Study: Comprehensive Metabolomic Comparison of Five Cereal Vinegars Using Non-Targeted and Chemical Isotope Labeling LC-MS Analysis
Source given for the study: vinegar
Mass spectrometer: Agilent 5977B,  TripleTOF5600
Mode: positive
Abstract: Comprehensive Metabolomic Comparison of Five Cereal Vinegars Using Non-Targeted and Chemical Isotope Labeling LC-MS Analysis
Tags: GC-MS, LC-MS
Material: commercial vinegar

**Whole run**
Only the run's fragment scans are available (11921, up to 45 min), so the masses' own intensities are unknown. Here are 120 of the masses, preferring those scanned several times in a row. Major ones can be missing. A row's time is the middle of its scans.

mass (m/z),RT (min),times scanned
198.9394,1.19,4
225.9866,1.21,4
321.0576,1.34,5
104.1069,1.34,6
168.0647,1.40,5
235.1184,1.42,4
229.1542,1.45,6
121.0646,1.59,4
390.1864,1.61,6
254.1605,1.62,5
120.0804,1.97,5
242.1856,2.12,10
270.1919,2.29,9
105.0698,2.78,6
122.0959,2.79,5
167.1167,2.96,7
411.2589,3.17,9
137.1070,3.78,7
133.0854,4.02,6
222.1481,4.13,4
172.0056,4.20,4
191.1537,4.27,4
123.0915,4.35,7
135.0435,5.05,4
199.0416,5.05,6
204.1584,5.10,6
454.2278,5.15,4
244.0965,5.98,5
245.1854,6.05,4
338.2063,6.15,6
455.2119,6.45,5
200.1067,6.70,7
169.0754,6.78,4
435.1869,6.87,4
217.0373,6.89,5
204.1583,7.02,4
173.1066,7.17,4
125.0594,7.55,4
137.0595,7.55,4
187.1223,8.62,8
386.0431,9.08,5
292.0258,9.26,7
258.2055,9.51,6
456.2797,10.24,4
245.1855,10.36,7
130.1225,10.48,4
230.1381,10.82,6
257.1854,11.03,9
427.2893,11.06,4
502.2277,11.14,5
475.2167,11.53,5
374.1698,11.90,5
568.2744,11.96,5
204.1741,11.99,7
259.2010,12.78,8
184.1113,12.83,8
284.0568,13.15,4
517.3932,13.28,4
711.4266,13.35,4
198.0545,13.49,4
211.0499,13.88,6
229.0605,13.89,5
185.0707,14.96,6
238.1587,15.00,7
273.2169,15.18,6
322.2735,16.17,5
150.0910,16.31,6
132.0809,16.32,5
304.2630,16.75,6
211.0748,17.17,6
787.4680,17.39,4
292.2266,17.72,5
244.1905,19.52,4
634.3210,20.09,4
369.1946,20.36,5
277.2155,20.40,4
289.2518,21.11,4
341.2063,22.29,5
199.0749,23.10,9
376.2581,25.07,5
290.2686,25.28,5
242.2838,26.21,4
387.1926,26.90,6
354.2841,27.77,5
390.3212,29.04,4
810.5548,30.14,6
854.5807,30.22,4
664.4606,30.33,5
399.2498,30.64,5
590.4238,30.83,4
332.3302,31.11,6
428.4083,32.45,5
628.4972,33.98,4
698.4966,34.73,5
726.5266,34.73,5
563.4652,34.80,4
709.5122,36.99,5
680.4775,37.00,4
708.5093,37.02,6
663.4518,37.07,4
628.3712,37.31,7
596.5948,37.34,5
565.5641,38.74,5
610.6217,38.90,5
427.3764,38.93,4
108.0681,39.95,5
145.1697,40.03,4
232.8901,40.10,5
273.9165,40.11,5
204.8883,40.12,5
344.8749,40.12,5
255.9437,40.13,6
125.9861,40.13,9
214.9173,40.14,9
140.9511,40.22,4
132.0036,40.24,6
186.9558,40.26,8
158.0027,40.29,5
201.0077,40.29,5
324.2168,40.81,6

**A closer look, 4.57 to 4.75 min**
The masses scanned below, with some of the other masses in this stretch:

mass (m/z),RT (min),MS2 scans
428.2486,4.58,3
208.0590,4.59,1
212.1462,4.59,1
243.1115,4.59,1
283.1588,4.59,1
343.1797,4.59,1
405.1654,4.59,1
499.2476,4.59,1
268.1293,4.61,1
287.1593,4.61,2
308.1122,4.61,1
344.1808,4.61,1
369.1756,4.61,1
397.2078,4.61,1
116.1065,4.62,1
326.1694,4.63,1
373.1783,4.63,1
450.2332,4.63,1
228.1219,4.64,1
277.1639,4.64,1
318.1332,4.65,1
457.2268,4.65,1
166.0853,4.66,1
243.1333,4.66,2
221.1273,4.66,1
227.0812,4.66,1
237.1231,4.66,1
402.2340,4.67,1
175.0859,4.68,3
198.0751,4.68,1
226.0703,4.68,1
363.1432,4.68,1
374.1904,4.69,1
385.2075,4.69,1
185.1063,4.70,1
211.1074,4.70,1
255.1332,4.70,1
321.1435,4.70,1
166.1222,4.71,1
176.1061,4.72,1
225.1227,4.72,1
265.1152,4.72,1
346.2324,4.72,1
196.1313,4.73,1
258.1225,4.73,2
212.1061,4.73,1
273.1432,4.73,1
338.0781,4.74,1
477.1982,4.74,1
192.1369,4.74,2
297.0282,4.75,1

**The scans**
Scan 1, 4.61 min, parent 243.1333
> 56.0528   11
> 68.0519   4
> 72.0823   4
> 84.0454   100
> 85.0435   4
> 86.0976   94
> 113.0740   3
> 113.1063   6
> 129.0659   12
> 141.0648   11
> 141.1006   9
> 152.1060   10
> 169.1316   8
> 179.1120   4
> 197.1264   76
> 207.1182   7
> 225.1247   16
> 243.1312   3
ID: Likely formula C11H18N2O4 ([M+H]+, ion C11H19N2O4+). Estimated probability 0.82.
Structure candidates for C11H18N2O4 [M+H]+, most likely first:
- 3-(5-butan-2-yl-3,6-dioxopiperazin-2-yl)propanoic acid, CCC(C)C1NC(=O)C(CCC(=O)O)NC1=O, p=0.04
- PyroglutamylIsoleucine, CCC(C)C(NC(=O)C1CCC(=O)N1)C(=O)O, p=0.04
- Pyroglutamylleucine, CC(C)CC(NC(=O)C1CCC(=O)N1)C(=O)O, p=0.04
- something else, p=0.88
Peak formulas, by exact mass:
- m/z 84.0454 C4H6NO+
- m/z 86.0976 C5H12N+
- m/z 113.1063 C6H13N2+
- m/z 129.0659 C5H9N2O2+
- m/z 141.0648 C6H9N2O2+
- m/z 152.1060 C9H14NO+ (C2H5NO3 lost)
- m/z 225.1247 C11H17N2O3+ (H2O lost)
- m/z 243.1312 C11H19N2O4+ (precursor)

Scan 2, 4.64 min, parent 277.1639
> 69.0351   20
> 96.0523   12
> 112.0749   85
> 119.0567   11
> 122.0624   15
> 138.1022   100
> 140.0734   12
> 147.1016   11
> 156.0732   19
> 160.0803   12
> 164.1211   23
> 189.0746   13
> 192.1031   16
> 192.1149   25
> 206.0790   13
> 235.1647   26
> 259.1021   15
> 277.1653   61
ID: Low-mass fragments fit 138.1022 C7H12N3+. Formula: undetermined. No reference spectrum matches.

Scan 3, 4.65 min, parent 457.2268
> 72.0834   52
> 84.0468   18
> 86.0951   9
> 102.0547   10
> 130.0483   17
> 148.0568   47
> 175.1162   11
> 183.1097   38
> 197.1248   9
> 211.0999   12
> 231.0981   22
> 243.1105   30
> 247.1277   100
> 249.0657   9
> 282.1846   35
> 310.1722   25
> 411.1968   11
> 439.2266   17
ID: Low-mass fragments fit 102.0547 C4H8NO2+. Formula: undetermined. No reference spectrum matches.

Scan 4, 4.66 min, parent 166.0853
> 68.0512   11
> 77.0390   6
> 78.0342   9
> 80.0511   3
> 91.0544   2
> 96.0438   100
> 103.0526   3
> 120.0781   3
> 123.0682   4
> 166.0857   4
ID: Likely formula C9H11NO2 ([M+H]+, ion C9H12NO2+). Estimated probability 0.91.
Peak formulas, by exact mass:
- m/z 77.0390 C6H5+ (C3H7NO2 lost)
- m/z 78.0342 C5H4N+ (C4H8O2 lost)
- m/z 96.0438 C5H6NO+ (C4H6O lost)
- m/z 166.0857 C9H12NO2+ (precursor)

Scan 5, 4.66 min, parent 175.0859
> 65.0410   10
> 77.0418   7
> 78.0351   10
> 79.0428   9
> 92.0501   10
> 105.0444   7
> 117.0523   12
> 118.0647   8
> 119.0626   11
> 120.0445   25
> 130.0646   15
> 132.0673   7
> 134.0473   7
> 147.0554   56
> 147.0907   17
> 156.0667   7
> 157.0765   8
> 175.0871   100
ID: The ion is C10H11N2O+. Estimated probability 1.00.
Peak formulas, by exact mass:
- m/z 79.0428 C5H5N+•
- m/z 92.0501 C6H6N+ (C4H5NO lost)
- m/z 105.0444 C6H5N2+ (C4H6O lost)
- m/z 118.0647 C8H8N+ (C2H3NO lost)
- m/z 120.0445 C7H6NO+ (C3H5N lost)
- m/z 130.0646 C9H8N+ (CH3NO lost)
- m/z 132.0673 C8H8N2+•
- m/z 134.0473 C7H6N2O+•
- m/z 147.0554 C8H7N2O+ (C2H4 lost)
- m/z 147.0907 C9H11N2+ (CO lost)
- m/z 157.0765 C10H9N2+ (H2O lost)
- m/z 175.0871 C10H11N2O+ (precursor)

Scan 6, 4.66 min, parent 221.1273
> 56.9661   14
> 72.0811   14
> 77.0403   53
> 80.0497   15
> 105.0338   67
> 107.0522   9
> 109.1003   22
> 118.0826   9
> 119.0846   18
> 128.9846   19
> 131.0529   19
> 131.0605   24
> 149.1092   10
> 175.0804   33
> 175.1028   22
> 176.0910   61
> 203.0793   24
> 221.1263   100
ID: Low-mass fragments fit 131.0605 C8H7N2+, 80.0497 C5H6N+, 72.0811 C4H10N+. Formula: undetermined. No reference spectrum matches.

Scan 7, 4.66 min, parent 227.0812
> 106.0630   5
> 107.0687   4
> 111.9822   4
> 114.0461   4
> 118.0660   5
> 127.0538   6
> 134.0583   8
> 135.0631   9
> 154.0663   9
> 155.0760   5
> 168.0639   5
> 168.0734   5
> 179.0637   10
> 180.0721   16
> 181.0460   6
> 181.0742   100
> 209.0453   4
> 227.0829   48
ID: Likely formula C13H10N2O2 ([M+H]+, ion C13H11N2O2+).

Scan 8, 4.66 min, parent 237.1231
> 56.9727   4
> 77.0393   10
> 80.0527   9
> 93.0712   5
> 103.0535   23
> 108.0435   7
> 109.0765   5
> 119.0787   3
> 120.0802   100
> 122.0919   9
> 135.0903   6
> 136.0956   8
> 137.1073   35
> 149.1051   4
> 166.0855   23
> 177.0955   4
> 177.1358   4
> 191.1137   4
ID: The ion is C12H17N2O3+. Estimated probability 1.00.
Peak formulas, by exact mass:
- m/z 77.0393 C6H5+
- m/z 103.0535 C8H7+
- m/z 108.0435 C6H6NO+
- m/z 109.0765 C6H9N2+
- m/z 120.0802 C8H10N+
- m/z 137.1073 C8H13N2+
- m/z 166.0855 C9H12NO2+ (C3H5NO lost)

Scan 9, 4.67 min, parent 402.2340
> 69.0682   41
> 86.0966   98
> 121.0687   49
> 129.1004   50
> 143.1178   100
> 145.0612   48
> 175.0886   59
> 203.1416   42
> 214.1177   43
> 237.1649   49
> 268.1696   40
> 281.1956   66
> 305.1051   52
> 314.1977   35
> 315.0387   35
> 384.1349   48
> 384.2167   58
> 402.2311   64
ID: Likely formula C17H31N5O6 ([M+H]+, ion C17H32N5O6+). A better scan would help confirm this. Estimated probability 0.87.
Peak formulas, by exact mass:
- m/z 86.0966 C5H12N+
- m/z 143.1178 C7H15N2O+
- m/z 145.0612 C5H9N2O3+
- m/z 203.1416 C12H17N3+•
- m/z 214.1177 C9H16N3O3+
- m/z 268.1696 C16H20N4+•
- m/z 402.2311 C17H32N5O6+ (precursor)

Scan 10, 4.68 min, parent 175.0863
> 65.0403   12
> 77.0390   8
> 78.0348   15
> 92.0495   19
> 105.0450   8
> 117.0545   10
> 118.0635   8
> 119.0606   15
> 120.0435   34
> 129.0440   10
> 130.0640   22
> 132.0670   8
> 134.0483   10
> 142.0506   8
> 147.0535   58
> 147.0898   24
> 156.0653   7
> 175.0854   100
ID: Best ion formula, uncertain: C10H11N2O+. This spectrum alone may not be enough to confirm it.

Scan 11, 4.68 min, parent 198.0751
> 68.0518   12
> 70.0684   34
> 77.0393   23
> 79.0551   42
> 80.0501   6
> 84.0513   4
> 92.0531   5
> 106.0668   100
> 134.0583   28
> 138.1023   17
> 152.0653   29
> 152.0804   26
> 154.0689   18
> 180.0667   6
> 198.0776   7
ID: The ion is C9H12NO4+. Some main peaks are unassigned, so the spectrum may be mixed.

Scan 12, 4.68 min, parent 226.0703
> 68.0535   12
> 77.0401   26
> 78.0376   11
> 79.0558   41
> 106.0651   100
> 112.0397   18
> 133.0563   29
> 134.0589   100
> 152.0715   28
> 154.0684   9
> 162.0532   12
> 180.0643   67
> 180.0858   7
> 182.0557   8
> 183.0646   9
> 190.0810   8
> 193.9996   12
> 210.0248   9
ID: Best ion formula, uncertain: C10H12NO5+. This spectrum alone may not be enough to confirm it.

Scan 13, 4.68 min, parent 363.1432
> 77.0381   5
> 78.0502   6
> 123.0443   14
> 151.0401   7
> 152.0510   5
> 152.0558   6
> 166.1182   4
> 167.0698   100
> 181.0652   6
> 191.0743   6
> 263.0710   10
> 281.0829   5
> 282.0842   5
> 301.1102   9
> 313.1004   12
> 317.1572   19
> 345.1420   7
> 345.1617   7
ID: Likely formula C19H22O7 ([M+H]+, ion C19H23O7+). Estimated probability 0.80.
Peak formulas, by exact mass:
- m/z 77.0381 C6H5+
- m/z 123.0443 C7H7O2+
- m/z 151.0401 C8H7O3+
- m/z 167.0698 C9H11O3+
- m/z 181.0652 C13H9O+
- m/z 263.0710 C17H11O3+
- m/z 281.0829 C17H13O4+

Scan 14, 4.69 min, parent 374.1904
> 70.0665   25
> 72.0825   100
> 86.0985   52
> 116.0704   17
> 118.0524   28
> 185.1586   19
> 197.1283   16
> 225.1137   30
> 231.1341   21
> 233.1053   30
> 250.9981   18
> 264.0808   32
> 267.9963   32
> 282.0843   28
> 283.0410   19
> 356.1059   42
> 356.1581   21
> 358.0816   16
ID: Low-mass fragments fit 116.0704 C5H10NO2+. Formula: undetermined. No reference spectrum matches.

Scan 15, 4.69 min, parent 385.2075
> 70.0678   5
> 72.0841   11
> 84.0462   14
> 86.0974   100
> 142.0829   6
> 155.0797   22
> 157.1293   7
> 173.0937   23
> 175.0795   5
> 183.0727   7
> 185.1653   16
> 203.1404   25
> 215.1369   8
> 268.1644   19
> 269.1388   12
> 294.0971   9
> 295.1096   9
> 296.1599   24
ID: Best ion formula, uncertain: C17H29N4O6+. Estimated probability 0.57.
Peak formulas, by exact mass:
- m/z 86.0974 C5H12N+
- m/z 173.0937 C10H11N3+•
- m/z 185.1653 C10H21N2O+
- m/z 203.1404 C9H19N2O3+
- m/z 268.1644 C13H22N3O3+
- m/z 296.1599 C14H22N3O4+ (C3H7NO2 lost)

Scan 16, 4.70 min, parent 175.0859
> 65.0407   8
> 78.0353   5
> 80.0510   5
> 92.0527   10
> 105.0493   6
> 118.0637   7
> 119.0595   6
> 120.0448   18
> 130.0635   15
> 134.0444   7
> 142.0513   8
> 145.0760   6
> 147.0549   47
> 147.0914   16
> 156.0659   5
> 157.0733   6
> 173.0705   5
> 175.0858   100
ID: Losses from the precursor: CO to 147.0914, C2H4 to 147.0549, CH2O to 145.0760. Candidate ion formulas, none certain: C10H11N2O+ 0.78. The first would be C10H10N2O as [M+H]+. If C10H11N2O+: fragment formulas: 147.0914 C9H11N2+, 147.0549 C8H7N2O+, 145.0760 C9H9N2+, 120.0448 C7H6NO+, 119.0595 C7H7N2+. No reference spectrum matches.

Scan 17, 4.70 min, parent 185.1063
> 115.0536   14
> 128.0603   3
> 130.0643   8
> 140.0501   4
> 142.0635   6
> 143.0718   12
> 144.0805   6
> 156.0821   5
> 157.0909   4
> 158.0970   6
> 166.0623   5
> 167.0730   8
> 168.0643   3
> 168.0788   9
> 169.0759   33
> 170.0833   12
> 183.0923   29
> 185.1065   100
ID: Likely formula C12H12N2 ([M+H]+, ion C12H13N2+). Estimated probability 0.99.
Peak formulas, by exact mass:
- m/z 115.0536 C9H7+ (C3H6N2 lost)
- m/z 130.0643 C9H8N+ (C3H5N lost)
- m/z 140.0501 C10H6N+ (C2H7N lost)
- m/z 144.0805 C10H10N+ (C2H3N lost)
- m/z 158.0970 C11H12N+ (HCN lost)
- m/z 167.0730 C12H9N+•
- m/z 169.0759 C11H9N2+ (CH4 lost)
- m/z 170.0833 C11H10N2+•
- m/z 185.1065 C12H13N2+ (precursor)

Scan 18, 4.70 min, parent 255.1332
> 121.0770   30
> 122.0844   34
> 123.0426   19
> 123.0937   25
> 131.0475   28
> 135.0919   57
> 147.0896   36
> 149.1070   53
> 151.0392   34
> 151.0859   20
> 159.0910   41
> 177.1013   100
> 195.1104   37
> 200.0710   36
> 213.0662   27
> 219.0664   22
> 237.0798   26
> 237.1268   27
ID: Likely formula C12H18N2O4 ([M+H]+, ion C12H19N2O4+). Estimated probability 0.78.
Peak formulas, by exact mass:
- m/z 121.0770 C7H9N2+
- m/z 122.0844 C7H10N2+•
- m/z 135.0919 C8H11N2+
- m/z 149.1070 C9H13N2+
- m/z 151.0392 C8H7O3+
- m/z 151.0859 C8H11N2O+
- m/z 159.0910 C10H11N2+
- m/z 177.1013 C10H13N2O+ (C2H6O3 lost)

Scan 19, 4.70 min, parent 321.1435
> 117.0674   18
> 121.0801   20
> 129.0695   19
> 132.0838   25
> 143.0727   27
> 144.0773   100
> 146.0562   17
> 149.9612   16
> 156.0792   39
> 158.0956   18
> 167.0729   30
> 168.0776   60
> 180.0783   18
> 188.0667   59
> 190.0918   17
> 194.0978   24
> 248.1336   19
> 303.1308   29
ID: Best ion formula, uncertain: C16H21N2O5+. Estimated probability 0.54.
Peak formulas, by exact mass:
- m/z 129.0695 C10H9+
- m/z 143.0727 C10H9N+•
- m/z 158.0956 C11H12N+
- m/z 167.0729 C12H9N+•
- m/z 168.0776 C9H12O3+•
- m/z 180.0783 C10H12O3+•
- m/z 194.0978 C14H12N+

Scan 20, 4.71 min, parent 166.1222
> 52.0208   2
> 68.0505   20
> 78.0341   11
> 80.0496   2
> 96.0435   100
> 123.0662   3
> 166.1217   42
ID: The ion is C10H16NO+. Estimated probability 1.00.
Peak formulas, by exact mass:
- m/z 68.0505 C4H6N+ (C6H10O lost)
- m/z 78.0341 C5H4N+ (C5H12O lost)
- m/z 96.0435 C5H6NO+ (C5H10 lost)
- m/z 166.1217 C10H16NO+ (precursor)

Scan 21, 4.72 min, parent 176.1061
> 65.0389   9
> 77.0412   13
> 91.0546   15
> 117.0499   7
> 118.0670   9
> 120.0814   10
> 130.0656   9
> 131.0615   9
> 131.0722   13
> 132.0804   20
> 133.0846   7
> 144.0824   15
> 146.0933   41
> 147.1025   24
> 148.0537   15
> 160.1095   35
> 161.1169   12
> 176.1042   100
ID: Losses from the precursor: C2H6O to 130.0656. Low-mass fragments fit 147.1025 C7H15O3+, 132.0804 C9H10N+, 130.0656 C9H8N+, 120.0814 C8H10N+, 91.0546 C7H7+, 65.0389 C5H5+. Formula: undetermined. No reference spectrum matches.

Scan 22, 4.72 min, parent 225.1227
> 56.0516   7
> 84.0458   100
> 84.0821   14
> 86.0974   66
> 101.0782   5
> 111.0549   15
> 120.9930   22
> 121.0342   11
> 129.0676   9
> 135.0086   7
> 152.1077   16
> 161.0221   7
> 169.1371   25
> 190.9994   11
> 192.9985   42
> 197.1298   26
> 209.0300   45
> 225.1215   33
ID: Likely formula C11H16N2O3 ([M+H]+, ion C11H17N2O3+).

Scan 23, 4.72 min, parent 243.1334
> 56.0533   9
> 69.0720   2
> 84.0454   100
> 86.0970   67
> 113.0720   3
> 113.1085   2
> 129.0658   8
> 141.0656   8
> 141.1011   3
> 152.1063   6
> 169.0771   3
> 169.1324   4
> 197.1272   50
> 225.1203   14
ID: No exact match. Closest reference: Pyroglutamylvaline, CC(C)C(NC(=O)C1CCC(=O)N1)C(=O)O ([M+H]+ 229.1183), shifted by +14.0157 (+CH2). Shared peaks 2, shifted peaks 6. Likely C11H18N2O4, observed as [M+H]+. Treat the relationship as a lead only.
Peak formulas, by exact mass:
- m/z 84.0454 C4H6NO+
- m/z 86.0970 C5H12N+
- m/z 129.0658 C5H9N2O2+
- m/z 152.1063 C9H14NO+ (C2H5NO3 lost)
- m/z 169.1324 C9H17N2O+ (C2H2O3 lost)
- m/z 197.1272 C10H17N2O2+ (CH2O2 lost)

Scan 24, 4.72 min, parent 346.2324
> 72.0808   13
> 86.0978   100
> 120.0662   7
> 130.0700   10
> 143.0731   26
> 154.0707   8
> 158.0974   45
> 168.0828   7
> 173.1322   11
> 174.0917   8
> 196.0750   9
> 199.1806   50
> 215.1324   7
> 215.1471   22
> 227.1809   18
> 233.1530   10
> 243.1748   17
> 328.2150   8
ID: Low-mass fragments fit 173.1322 C13H17+, 158.0974 C11H12N+, 120.0662 C4H10NO3+, 72.0808 C4H10N+. Formula: undetermined. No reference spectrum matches.

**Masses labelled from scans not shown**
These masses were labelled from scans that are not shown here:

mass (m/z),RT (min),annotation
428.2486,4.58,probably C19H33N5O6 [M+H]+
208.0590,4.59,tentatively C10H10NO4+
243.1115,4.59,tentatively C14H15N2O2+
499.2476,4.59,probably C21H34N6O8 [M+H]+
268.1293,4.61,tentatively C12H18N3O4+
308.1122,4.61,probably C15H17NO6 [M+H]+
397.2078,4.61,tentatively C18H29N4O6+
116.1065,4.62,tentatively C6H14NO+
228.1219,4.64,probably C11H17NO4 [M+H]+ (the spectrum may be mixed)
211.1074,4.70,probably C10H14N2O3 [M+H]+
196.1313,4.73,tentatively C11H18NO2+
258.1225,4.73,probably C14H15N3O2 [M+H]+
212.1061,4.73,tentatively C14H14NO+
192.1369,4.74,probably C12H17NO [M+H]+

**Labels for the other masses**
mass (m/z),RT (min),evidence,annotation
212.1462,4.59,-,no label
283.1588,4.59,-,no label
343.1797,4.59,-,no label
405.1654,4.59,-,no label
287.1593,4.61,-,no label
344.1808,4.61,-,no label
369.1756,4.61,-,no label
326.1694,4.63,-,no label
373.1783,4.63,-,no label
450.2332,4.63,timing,probably [M+Na]+ of the molecule that gives 428.2486 (C19H33N5O6)
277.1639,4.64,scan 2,no label
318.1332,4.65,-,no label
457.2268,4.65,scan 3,no label
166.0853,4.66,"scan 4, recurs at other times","probably C9H11NO2 [M+H]+ (perhaps background, or a peak's tail)"
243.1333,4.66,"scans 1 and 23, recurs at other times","probably C11H18N2O4 [M+H]+ (perhaps background, or a peak's tail)"
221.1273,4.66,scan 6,no label
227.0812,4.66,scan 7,probably C13H10N2O2 [M+H]+
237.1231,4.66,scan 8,C12H17N2O3+
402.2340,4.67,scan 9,probably C17H31N5O6 [M+H]+
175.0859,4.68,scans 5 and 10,C10H11N2O+
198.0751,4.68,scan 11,probably C9H12NO4+ (the spectrum may be mixed)
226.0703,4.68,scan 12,tentatively C10H12NO5+
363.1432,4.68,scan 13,probably C19H22O7 [M+H]+
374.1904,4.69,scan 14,no label
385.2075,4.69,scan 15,tentatively C17H29N4O6+
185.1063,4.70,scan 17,probably C12H12N2 [M+H]+
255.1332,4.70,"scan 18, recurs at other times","probably C12H18N2O4 [M+H]+ (perhaps background, or a peak's tail)"
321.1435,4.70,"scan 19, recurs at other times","tentatively C16H21N2O5+ (perhaps background, or a peak's tail)"
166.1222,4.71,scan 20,C10H16NO+
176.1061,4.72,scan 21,no label
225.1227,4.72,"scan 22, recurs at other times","probably C11H16N2O3 [M+H]+ (perhaps background, or a peak's tail)"
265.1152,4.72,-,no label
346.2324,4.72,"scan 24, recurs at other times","no label (perhaps background, or a peak's tail)"
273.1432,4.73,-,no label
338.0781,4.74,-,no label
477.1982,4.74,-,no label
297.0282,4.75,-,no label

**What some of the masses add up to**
- At 4.58 min, 2 masses probably come from one molecule, C19H33N5O6: 428.2486 [M+H]+ and 450.2332 [M+Na]+.